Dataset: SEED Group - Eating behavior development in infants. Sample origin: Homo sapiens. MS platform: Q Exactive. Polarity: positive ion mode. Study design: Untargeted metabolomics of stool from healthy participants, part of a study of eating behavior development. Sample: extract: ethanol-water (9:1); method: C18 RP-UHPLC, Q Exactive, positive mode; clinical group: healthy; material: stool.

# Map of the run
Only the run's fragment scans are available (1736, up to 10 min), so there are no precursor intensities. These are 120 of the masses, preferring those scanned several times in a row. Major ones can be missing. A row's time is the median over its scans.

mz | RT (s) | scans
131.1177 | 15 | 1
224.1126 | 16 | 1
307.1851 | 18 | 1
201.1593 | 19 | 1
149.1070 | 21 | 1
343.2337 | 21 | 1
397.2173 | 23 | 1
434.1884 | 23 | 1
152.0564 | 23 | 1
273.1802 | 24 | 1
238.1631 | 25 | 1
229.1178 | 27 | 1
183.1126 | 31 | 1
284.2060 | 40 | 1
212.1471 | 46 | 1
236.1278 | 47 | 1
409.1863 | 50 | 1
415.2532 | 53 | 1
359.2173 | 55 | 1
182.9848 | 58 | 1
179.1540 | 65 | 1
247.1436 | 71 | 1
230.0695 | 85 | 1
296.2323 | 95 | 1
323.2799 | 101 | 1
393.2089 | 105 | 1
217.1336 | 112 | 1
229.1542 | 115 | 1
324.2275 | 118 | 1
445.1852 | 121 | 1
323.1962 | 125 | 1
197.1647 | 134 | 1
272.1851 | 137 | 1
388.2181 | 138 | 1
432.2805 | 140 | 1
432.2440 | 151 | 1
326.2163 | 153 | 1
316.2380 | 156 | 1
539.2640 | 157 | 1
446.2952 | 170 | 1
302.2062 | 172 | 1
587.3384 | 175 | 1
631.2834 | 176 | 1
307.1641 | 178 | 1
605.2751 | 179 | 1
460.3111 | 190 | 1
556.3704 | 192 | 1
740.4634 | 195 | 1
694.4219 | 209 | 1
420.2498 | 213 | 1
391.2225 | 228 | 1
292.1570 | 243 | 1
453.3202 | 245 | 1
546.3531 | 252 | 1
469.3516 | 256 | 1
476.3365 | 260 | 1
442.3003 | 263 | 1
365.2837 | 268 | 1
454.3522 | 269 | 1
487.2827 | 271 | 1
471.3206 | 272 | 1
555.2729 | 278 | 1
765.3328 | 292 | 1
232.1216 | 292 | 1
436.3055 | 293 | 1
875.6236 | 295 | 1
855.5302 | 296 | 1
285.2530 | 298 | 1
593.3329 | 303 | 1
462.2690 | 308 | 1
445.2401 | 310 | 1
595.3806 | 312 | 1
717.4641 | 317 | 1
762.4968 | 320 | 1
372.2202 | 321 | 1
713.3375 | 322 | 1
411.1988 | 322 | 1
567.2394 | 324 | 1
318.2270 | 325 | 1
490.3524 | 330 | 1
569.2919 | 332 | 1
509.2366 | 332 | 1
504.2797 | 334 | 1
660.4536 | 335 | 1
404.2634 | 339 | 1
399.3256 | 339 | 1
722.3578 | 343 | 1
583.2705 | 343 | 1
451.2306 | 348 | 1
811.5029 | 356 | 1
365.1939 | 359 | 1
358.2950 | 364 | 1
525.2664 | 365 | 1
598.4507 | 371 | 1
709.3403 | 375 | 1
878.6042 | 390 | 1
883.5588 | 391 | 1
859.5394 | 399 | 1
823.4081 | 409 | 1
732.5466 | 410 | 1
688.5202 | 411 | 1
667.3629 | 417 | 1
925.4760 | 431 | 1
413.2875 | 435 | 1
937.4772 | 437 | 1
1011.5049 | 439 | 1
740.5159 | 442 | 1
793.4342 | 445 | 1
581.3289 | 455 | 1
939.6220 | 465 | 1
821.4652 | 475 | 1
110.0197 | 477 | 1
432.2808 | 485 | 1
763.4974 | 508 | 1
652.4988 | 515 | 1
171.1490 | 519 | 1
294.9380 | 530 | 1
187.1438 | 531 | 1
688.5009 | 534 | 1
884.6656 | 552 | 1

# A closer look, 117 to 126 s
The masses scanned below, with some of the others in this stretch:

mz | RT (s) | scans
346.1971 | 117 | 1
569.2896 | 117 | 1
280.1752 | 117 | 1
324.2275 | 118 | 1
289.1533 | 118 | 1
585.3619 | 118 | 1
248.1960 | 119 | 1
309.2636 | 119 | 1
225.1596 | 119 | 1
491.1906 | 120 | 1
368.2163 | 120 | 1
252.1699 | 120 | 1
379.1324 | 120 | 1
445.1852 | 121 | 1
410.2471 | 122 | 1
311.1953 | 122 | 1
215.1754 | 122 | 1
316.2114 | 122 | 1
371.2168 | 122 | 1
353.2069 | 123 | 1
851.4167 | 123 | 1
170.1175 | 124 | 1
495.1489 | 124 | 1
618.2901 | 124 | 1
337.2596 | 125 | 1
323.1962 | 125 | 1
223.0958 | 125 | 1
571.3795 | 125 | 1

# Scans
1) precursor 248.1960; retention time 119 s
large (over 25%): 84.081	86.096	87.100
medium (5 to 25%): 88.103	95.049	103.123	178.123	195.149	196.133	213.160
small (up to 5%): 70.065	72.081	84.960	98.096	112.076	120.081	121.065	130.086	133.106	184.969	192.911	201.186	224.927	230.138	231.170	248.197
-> Tentative composition C11H26N3O3+.
Assigned peaks:
m/z 248.197 precursor
m/z 213.160 C11H21N2O2+ loss of H2O + NH3
m/z 195.149 C11H19N2O+ loss of 2 H2O + NH3
m/z 103.123 C5H15N2+
m/z 95.049 C6H7O+
m/z 86.096 C5H12N+
m/z 84.081 C5H10N+
m/z 72.081 C4H10N+

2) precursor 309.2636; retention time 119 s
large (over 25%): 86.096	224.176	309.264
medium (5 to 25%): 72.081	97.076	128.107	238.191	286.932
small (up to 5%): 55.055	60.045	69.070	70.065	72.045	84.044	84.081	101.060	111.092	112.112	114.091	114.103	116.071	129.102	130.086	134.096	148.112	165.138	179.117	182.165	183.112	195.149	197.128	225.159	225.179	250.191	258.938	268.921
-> Small ions: 128.107 C7H14NO+, 114.103 C5H12N3+, 114.091 C6H12NO+, 111.092 C6H11N2+, 101.060 C5H9O2+, 97.076 C5H9N2+, 86.096 C5H12N+, 84.081 C5H10N+, 72.081 C4H10N+, 70.065 C4H8N+. Often a marker: 86.096 (leucine or isoleucine immonium); isomers are possible. No confident formula. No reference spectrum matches.

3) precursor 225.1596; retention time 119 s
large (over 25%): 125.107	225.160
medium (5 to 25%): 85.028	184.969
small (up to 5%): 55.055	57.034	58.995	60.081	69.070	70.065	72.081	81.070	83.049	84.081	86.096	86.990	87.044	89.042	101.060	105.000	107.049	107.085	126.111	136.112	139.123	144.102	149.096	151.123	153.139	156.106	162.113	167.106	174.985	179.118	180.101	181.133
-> Tentative composition C12H21N2O2+.
Assigned peaks:
m/z 225.160 precursor
m/z 180.101 C10H14NO2+ loss of C2H7N
m/z 179.118 C10H15N2O+ loss of C2H6O
m/z 153.139 C9H17N2+ loss of C3H4O2
m/z 151.123 C9H15N2+ loss of C3H6O2
m/z 149.096 C10H13O+ loss of C2H8N2O
m/z 144.102 C7H14NO2+ loss of C5H7N
m/z 139.123 C8H15N2+ loss of C4H6O2
m/z 136.112 C9H14N+ loss of C3H7NO2
m/z 125.107 C7H13N2+
m/z 107.085 C8H11+
m/z 101.060 C5H9O2+
m/z 86.096 C5H12N+
m/z 85.028 C4H5O2+
m/z 84.081 C5H10N+
m/z 83.049 C5H7O+
m/z 81.070 C6H9+
m/z 72.081 C4H10N+
m/z 60.081 C3H10N+
m/z 55.055 C4H7+

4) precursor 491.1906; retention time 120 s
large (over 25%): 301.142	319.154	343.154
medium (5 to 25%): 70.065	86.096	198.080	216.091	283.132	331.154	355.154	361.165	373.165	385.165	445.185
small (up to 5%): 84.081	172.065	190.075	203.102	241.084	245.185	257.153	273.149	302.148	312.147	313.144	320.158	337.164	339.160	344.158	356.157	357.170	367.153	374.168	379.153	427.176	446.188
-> Neutral losses: CH2O2 to 445.185. Small ions: 86.096 C5H12N+, 70.065 C4H8N+. Often a marker: 86.096 (leucine or isoleucine immonium); isomers are possible. No confident formula. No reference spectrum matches.

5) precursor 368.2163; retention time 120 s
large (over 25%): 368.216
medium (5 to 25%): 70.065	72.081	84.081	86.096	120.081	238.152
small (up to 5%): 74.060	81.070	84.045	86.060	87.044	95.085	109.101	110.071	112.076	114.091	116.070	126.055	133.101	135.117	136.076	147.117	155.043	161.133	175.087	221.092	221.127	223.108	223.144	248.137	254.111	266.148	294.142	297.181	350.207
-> Tentative composition C16H31N3NaO5+. This scan alone may not settle the call.
Assigned peaks:
m/z 368.216 precursor
m/z 297.181 C15H25N2O4+
m/z 294.142 C12H21N3NaO4+ loss of C4H10O
m/z 266.148 C11H21N3NaO3+
m/z 254.111 C9H17N3NaO4+
m/z 248.137 C11H19N3NaO2+
m/z 238.152 C10H21N3NaO2+
m/z 223.144 C12H19N2O2+
m/z 175.087 C10H11N2O+
m/z 161.133 C12H17+
m/z 155.043 C4H8N2NaO3+
m/z 147.117 C11H15+
m/z 136.076 C8H10NO+
m/z 135.117 C10H15+
m/z 126.055 C6H8NO2+
m/z 120.081 C8H10N+
m/z 116.070 C5H10NO2+
m/z 114.091 C6H12NO+
m/z 112.076 C6H10NO+
m/z 110.071 C5H8N3+
m/z 109.101 C8H13+
m/z 95.085 C7H11+
m/z 87.044 C4H7O2+
m/z 86.096 C5H12N+
m/z 86.060 C4H8NO+
m/z 84.081 C5H10N+
m/z 84.045 C4H6NO+
m/z 81.070 C6H9+
m/z 74.060 C3H8NO+
m/z 72.081 C4H10N+
m/z 70.065 C4H8N+
Candidates for C16H31N3O5 [M+Na]+, with the chance of each:
CCCCCNC(=O)CNC(=O)CCNC(=O)C(O)C(C)(C)CO (0.14)
CC(C)(CO)C(O)C(=O)NCCC(=O)NCCCN1CCOCC1 (0.07)
something else (0.79)

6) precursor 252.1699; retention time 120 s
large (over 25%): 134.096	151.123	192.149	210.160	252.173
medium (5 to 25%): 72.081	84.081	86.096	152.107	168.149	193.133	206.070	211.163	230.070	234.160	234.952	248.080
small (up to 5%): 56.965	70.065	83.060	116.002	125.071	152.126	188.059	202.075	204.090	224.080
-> Tentative composition C13H22N3O2+.
Assigned peaks:
m/z 252.173 precursor
m/z 234.160 C13H20N3O+ loss of H2O
m/z 210.160 C11H20N3O+ loss of C2H2O
m/z 193.133 C11H17N2O+ loss of C2H5NO
m/z 192.149 C11H18N3+ loss of C2H4O2
m/z 168.149 C9H18N3+ loss of C4H4O2
m/z 152.107 C9H14NO+
m/z 151.123 C9H15N2+
m/z 134.096 C9H12N+
m/z 86.096 C5H12N+
m/z 84.081 C5H10N+
m/z 72.081 C4H10N+

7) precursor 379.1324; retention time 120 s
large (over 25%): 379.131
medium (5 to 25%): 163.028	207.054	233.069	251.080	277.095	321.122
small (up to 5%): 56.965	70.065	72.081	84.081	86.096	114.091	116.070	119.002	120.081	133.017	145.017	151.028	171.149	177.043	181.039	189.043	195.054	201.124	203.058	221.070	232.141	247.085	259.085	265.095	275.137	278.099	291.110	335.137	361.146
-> Small ions: 86.096 C5H12N+, 84.081 C5H10N+, 72.081 C4H10N+, 70.065 C4H8N+. Often a marker: 86.096 (leucine or isoleucine immonium); isomers are possible. No confident formula. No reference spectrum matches.

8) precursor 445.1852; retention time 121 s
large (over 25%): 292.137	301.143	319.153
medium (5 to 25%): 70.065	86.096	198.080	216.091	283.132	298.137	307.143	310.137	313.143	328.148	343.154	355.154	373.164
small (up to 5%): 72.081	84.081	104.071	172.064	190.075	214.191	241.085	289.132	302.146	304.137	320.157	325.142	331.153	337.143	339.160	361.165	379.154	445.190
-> Neutral losses: C6H10O5 to 283.132. Small ions: 86.096 C5H12N+, 70.065 C4H8N+. Often a marker: 86.096 (leucine or isoleucine immonium); isomers are possible. No confident formula. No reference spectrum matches.

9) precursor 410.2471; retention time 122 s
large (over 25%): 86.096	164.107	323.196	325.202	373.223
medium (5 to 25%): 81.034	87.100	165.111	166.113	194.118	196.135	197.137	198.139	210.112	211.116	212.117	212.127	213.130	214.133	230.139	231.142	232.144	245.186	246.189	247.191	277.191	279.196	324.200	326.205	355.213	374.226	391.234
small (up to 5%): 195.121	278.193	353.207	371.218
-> Small ions: 164.107 C10H14NO+, 86.096 C5H12N+, 81.034 C5H5O+. Often a marker: 86.096 (leucine or isoleucine immonium); isomers are possible. No confident formula. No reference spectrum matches.

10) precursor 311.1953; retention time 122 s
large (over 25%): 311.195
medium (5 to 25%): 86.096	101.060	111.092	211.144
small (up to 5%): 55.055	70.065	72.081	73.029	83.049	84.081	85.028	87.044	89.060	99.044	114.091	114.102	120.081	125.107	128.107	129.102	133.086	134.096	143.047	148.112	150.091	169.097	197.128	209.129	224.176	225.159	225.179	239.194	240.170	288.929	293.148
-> Tentative composition C16H27N2O4+. This spectrum alone may not be enough to confirm it.
Assigned peaks:
m/z 311.195 precursor
m/z 225.159 C12H21N2O2+ loss of C4H6O2
m/z 211.144 C11H19N2O2+
m/z 209.129 C11H17N2O2+
m/z 197.128 C10H17N2O2+
m/z 169.097 C8H13N2O2+
m/z 150.091 C9H12NO+
m/z 148.112 C10H14N+
m/z 134.096 C9H12N+
m/z 129.102 C6H13N2O+
m/z 128.107 C7H14NO+
m/z 125.107 C7H13N2+
m/z 120.081 C8H10N+
m/z 114.091 C6H12NO+
m/z 111.092 C6H11N2+
m/z 101.060 C5H9O2+
m/z 99.044 C5H7O2+
m/z 87.044 C4H7O2+
m/z 86.096 C5H12N+
m/z 85.028 C4H5O2+
m/z 84.081 C5H10N+
m/z 83.049 C5H7O+
m/z 73.029 C3H5O2+
m/z 72.081 C4H10N+
m/z 70.065 C4H8N+
m/z 55.055 C4H7+

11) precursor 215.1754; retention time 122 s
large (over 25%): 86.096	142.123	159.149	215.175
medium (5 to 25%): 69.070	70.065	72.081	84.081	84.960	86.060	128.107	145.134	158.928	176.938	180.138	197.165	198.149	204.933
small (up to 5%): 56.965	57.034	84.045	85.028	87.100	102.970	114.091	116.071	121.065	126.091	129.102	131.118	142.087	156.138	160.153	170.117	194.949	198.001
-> Ion formula C11H23N2O2+; adduct and structure open. Likely class: Carboxylic acids and derivatives.
Assigned peaks:
m/z 215.175 precursor
m/z 198.149 C11H20NO2+ loss of NH3
m/z 197.165 C11H21N2O+ loss of H2O
m/z 180.138 C11H18NO+ loss of H2O + NH3
m/z 159.149 C8H19N2O+ loss of C3H4O
m/z 145.134 C7H17N2O+ loss of C4H6O
m/z 142.123 C8H16NO+ loss of C3H7NO
m/z 129.102 C6H13N2O+ loss of C5H10O
m/z 128.107 C7H14NO+ loss of C4H9NO
m/z 116.071 C5H10NO2+ loss of C6H13N
m/z 114.091 C6H12NO+
m/z 86.096 C5H12N+
m/z 86.060 C4H8NO+
m/z 84.081 C5H10N+
m/z 72.081 C4H10N+
m/z 70.065 C4H8N+
m/z 69.070 C5H9+
m/z 57.034 C3H5O+

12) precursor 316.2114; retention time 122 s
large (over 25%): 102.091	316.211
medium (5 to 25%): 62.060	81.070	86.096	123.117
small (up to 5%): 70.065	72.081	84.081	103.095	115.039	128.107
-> Likely formula C16H29NO5 ([M+H]+, ion C16H30NO5+). Likely class: Fatty Acyls.
Assigned peaks:
m/z 316.211 precursor
m/z 123.117 C9H15+
m/z 115.039 C5H7O3+
m/z 102.091 C5H12NO+
m/z 86.096 C5H12N+
m/z 84.081 C5H10N+
m/z 81.070 C6H9+
m/z 62.060 C2H8NO+
Candidates for C16H29NO5 [M+H]+, with the chance of each:
COC(=O)CCC(=O)OCCN1C(C)(C)CC(O)CC1(C)C (0.11)
CC1(C)CC(OC(=O)CCCC(=O)O)CC(C)(C)N1CCO (in silico) (0.03)
COC(=O)CCC(=O)OC1CC(C)(C)N(CCO)C(C)(C)C1 (in silico) (0.03)
something else (0.83)

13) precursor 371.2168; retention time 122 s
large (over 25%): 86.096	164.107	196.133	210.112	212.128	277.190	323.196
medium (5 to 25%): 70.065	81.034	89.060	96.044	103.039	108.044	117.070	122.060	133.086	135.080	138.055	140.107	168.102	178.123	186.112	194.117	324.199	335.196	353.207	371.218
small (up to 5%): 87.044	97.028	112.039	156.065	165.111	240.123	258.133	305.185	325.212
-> Tentative composition C18H31N2O6+.
Assigned peaks:
m/z 371.218 precursor
m/z 353.207 C18H29N2O5+ loss of H2O
m/z 335.196 C18H27N2O4+ loss of 2 H2O
m/z 325.212 C17H29N2O4+ loss of CH2O2
m/z 323.196 C17H27N2O4+ loss of CH4O2
m/z 305.185 C17H25N2O3+
m/z 277.190 C16H25N2O2+ loss of C2H6O4
m/z 258.133 C12H20NO5+
m/z 240.123 C12H18NO4+
m/z 212.128 C11H18NO3+
m/z 210.112 C11H16NO3+
m/z 196.133 C11H18NO2+
m/z 194.117 C11H16NO2+
m/z 186.112 C9H16NO3+
m/z 178.123 C11H16NO+
m/z 168.102 C9H14NO2+
m/z 164.107 C10H14NO+
m/z 140.107 C8H14NO+
m/z 138.055 C7H8NO2+
m/z 135.080 C9H11O+
m/z 122.060 C7H8NO+
m/z 117.070 C9H9+
m/z 108.044 C6H6NO+
m/z 103.039 C4H7O3+
m/z 97.028 C5H5O2+
m/z 96.044 C5H6NO+
m/z 89.060 C4H9O2+
m/z 87.044 C4H7O2+
m/z 86.096 C5H12N+
m/z 81.034 C5H5O+
m/z 70.065 C4H8N+

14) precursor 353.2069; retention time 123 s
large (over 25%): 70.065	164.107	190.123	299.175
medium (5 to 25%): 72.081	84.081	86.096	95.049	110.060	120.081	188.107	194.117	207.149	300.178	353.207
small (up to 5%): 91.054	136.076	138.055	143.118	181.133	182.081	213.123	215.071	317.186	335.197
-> Ion formula C18H29N2O5+; adduct and structure open. Likely class: Carboxylic acids and derivatives. This scan alone may not settle the call.
Assigned peaks:
m/z 353.207 precursor
m/z 299.175 C18H23N2O2+ loss of 3 H2O
m/z 213.123 C10H17N2O3+
m/z 207.149 C12H19N2O+
m/z 194.117 C11H16NO2+
m/z 190.123 C12H16NO+
m/z 188.107 C12H14NO+
m/z 164.107 C10H14NO+
m/z 120.081 C8H10N+
m/z 110.060 C6H8NO+
m/z 95.049 C6H7O+
m/z 86.096 C5H12N+
m/z 84.081 C5H10N+
m/z 72.081 C4H10N+
m/z 70.065 C4H8N+

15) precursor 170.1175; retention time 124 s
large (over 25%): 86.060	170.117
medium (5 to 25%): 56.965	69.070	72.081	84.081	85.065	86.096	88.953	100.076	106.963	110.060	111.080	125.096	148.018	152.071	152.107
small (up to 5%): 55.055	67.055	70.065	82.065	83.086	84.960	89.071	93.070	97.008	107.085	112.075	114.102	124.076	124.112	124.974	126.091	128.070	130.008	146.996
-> Ion formula C9H16NO2+; adduct and structure open.
Assigned peaks:
m/z 170.117 precursor
m/z 152.107 C9H14NO+ loss of H2O
m/z 128.070 C6H10NO2+ loss of C3H6
m/z 126.091 C7H12NO+ loss of C2H4O
m/z 125.096 C8H13O+ loss of CH3NO
m/z 124.112 C8H14N+ loss of CH2O2
m/z 124.076 C7H10NO+ loss of C2H6O
m/z 112.075 C6H10NO+ loss of C3H6O
m/z 111.080 C7H11O+ loss of C2H5NO
m/z 110.060 C6H8NO+ loss of C3H8O
m/z 107.085 C8H11+ loss of CH5NO2
m/z 100.076 C5H10NO+ loss of C4H6O
m/z 93.070 C7H9+ loss of C2H7NO2
m/z 86.096 C5H12N+ loss of C4H4O2
m/z 86.060 C4H8NO+ loss of C5H8O
m/z 85.065 C5H9O+ loss of C4H7NO
m/z 84.081 C5H10N+ loss of C4H6O2
m/z 83.086 C6H11+ loss of C3H5NO2
m/z 82.065 C5H8N+ loss of C4H8O2
m/z 72.081 C4H10N+ loss of C5H6O2
m/z 70.065 C4H8N+
m/z 69.070 C5H9+
m/z 67.055 C5H7+
m/z 55.055 C4H7+

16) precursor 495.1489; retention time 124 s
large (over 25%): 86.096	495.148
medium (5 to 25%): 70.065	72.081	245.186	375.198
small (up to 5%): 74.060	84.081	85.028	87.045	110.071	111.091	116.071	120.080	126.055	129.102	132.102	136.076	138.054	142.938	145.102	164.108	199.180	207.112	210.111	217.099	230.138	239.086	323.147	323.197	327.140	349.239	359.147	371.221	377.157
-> Small ions: 136.076 C8H10NO+, 126.055 C6H8NO2+, 110.071 C5H8N3+, 86.096 C5H12N+, 85.028 C4H5O2+, 84.081 C5H10N+, 72.081 C4H10N+, 70.065 C4H8N+. Often a marker: 86.096 (leucine or isoleucine immonium), 70.065 (proline immonium); isomers are possible. No confident formula. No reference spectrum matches.

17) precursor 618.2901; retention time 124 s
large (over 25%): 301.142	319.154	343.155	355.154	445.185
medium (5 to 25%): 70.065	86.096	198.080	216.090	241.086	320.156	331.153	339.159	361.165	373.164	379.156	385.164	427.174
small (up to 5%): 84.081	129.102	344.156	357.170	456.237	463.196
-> Tentative composition C32H44NO11+.
Assigned peaks:
m/z 445.185 C24H29O8+
m/z 427.174 C24H27O7+
m/z 385.164 C22H25O6+
m/z 373.164 C21H25O6+
m/z 361.165 C20H25O6+
m/z 355.154 C21H23O5+
m/z 343.155 C20H23O5+
m/z 339.159 C21H23O4+
m/z 331.153 C19H23O5+
m/z 319.154 C18H23O5+
m/z 301.142 C18H21O4+
m/z 241.086 C15H13O3+
m/z 86.096 C5H12N+
m/z 70.065 C4H8N+

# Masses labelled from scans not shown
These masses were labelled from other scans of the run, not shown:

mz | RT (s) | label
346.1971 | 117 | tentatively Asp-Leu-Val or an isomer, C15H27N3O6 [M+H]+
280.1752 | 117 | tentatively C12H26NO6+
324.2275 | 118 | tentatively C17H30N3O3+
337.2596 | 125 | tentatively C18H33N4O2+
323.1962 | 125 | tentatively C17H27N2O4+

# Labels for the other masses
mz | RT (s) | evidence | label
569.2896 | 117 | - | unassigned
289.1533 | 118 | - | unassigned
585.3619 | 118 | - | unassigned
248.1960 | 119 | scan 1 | tentatively C11H26N3O3+
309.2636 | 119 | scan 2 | unassigned
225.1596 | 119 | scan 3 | tentatively C12H21N2O2+
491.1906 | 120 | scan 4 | unassigned
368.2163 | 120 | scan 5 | tentatively C16H31N3NaO5+
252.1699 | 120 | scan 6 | tentatively C13H22N3O2+
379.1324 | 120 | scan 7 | unassigned
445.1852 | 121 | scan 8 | unassigned
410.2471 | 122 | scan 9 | unassigned
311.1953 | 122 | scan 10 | tentatively C16H27N2O4+
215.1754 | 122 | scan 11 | C11H23N2O2+
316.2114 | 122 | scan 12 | probably C16H29NO5 [M+H]+
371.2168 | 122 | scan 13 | tentatively C18H31N2O6+
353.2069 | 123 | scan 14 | probably C18H29N2O5+
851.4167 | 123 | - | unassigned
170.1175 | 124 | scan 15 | C9H16NO2+
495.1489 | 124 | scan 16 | unassigned
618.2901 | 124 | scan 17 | tentatively C32H44NO11+
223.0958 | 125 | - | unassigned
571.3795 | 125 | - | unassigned